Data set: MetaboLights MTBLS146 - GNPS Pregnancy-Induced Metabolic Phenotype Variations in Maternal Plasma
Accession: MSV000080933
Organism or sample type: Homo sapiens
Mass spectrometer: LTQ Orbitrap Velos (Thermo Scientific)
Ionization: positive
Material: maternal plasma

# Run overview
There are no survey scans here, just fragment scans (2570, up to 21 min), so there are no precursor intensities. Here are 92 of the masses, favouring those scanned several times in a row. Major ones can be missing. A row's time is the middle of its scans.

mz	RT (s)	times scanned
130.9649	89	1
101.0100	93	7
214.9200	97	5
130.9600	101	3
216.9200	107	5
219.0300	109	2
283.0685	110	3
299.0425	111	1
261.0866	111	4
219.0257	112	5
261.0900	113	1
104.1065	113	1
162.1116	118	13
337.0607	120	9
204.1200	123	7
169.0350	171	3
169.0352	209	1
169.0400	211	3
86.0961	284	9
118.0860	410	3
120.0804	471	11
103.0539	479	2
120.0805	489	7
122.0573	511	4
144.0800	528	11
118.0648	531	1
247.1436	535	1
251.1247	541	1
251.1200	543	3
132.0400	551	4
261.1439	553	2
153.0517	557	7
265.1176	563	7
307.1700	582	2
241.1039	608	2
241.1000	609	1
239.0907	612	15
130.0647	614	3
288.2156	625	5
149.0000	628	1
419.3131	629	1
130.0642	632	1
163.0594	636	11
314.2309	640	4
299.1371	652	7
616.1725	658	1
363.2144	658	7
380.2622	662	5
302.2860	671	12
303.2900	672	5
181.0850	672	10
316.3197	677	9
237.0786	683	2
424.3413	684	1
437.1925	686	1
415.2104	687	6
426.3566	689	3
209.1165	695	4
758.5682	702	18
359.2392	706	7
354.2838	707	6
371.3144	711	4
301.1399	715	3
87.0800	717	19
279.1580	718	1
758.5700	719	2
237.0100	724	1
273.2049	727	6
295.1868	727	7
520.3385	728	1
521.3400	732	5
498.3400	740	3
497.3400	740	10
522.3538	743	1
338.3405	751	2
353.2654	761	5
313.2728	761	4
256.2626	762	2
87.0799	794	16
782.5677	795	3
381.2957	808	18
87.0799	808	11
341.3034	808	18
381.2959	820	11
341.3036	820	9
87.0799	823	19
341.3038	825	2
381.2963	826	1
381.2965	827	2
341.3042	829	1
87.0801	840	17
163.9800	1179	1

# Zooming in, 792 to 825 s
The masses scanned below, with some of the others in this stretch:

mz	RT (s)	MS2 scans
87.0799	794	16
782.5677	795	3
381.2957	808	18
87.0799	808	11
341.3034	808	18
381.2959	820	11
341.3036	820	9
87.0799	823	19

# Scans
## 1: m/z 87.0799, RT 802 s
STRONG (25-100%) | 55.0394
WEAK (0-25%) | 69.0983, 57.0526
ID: Best ion formula, uncertain: C5H11O+. A better scan would help confirm this. Much of the strong signal is not assigned to this ion.

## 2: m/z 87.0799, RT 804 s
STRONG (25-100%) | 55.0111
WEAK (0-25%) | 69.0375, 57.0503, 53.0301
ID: Ion formula C5H11O+; adduct and structure open. A better scan would help confirm this. Much of the strong signal is not assigned to this ion.

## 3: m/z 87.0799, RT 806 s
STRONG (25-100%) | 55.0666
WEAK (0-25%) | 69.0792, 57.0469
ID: Best ion formula, uncertain: C5H11O+. A better scan would help confirm this. Much of the strong signal is not assigned to this ion.

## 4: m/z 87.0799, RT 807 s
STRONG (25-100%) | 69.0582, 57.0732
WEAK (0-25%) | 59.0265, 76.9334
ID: Best ion formula, uncertain: C5H11O+. A better scan would help confirm this. Much of the strong signal is not assigned to this ion.

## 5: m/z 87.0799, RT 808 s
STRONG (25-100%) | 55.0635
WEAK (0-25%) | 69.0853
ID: Best ion formula, uncertain: C5H11O+. A better scan would help confirm this. Much of the strong signal is not assigned to this ion.

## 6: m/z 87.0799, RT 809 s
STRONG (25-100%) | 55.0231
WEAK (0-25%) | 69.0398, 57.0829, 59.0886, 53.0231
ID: Best ion formula, uncertain: C5H11O+. A better scan would help confirm this. Much of the strong signal is not assigned to this ion.

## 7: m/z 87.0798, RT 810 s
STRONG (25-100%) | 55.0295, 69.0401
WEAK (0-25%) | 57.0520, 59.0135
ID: Best ion formula, uncertain: C5H11O+. A better scan would help confirm this. Much of the strong signal is not assigned to this ion.

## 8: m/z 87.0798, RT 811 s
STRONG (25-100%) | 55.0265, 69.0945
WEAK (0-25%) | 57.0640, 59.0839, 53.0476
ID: Best ion formula, uncertain: C5H11O+. A better scan would help confirm this. Much of the strong signal is not assigned to this ion.

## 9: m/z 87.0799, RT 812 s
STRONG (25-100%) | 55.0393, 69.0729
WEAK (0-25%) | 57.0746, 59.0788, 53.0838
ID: Ion formula C5H11O+; adduct and structure open. A better scan would help confirm this. Much of the strong signal is not assigned to this ion.

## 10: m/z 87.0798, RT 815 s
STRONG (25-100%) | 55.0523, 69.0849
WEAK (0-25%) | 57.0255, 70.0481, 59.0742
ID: Best ion formula, uncertain: C5H11O+. A better scan would help confirm this. Much of the strong signal is not assigned to this ion.

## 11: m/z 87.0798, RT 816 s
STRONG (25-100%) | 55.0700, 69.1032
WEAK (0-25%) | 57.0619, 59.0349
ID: Best ion formula, uncertain: C5H11O+. A better scan would help confirm this. Much of the strong signal is not assigned to this ion.

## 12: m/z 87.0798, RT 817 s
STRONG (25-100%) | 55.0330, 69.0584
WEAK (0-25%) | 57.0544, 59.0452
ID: Best ion formula, uncertain: C5H11O+. A better scan would help confirm this. Much of the strong signal is not assigned to this ion.

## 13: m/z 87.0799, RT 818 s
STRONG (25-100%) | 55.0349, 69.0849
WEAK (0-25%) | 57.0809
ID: Best ion formula, uncertain: C5H11O+. A better scan would help confirm this. Much of the strong signal is not assigned to this ion.

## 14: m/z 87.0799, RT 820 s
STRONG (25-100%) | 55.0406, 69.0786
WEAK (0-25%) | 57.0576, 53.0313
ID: Ion formula C5H11O+; adduct and structure open. A better scan would help confirm this. Much of the strong signal is not assigned to this ion.

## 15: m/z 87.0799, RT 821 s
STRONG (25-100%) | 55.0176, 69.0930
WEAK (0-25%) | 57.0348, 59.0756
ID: Best ion formula, uncertain: C5H11O+. A better scan would help confirm this. Much of the strong signal is not assigned to this ion.

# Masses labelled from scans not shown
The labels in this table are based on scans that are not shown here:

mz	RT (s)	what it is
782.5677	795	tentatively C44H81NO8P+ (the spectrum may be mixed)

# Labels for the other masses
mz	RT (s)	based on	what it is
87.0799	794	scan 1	tentatively C5H11O+ (the spectrum may be mixed)
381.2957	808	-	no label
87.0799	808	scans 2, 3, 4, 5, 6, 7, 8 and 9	probably C5H11O+ (the spectrum may be mixed)
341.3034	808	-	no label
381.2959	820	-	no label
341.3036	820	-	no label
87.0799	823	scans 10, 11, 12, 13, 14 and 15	tentatively C5H11O+ (the spectrum may be mixed)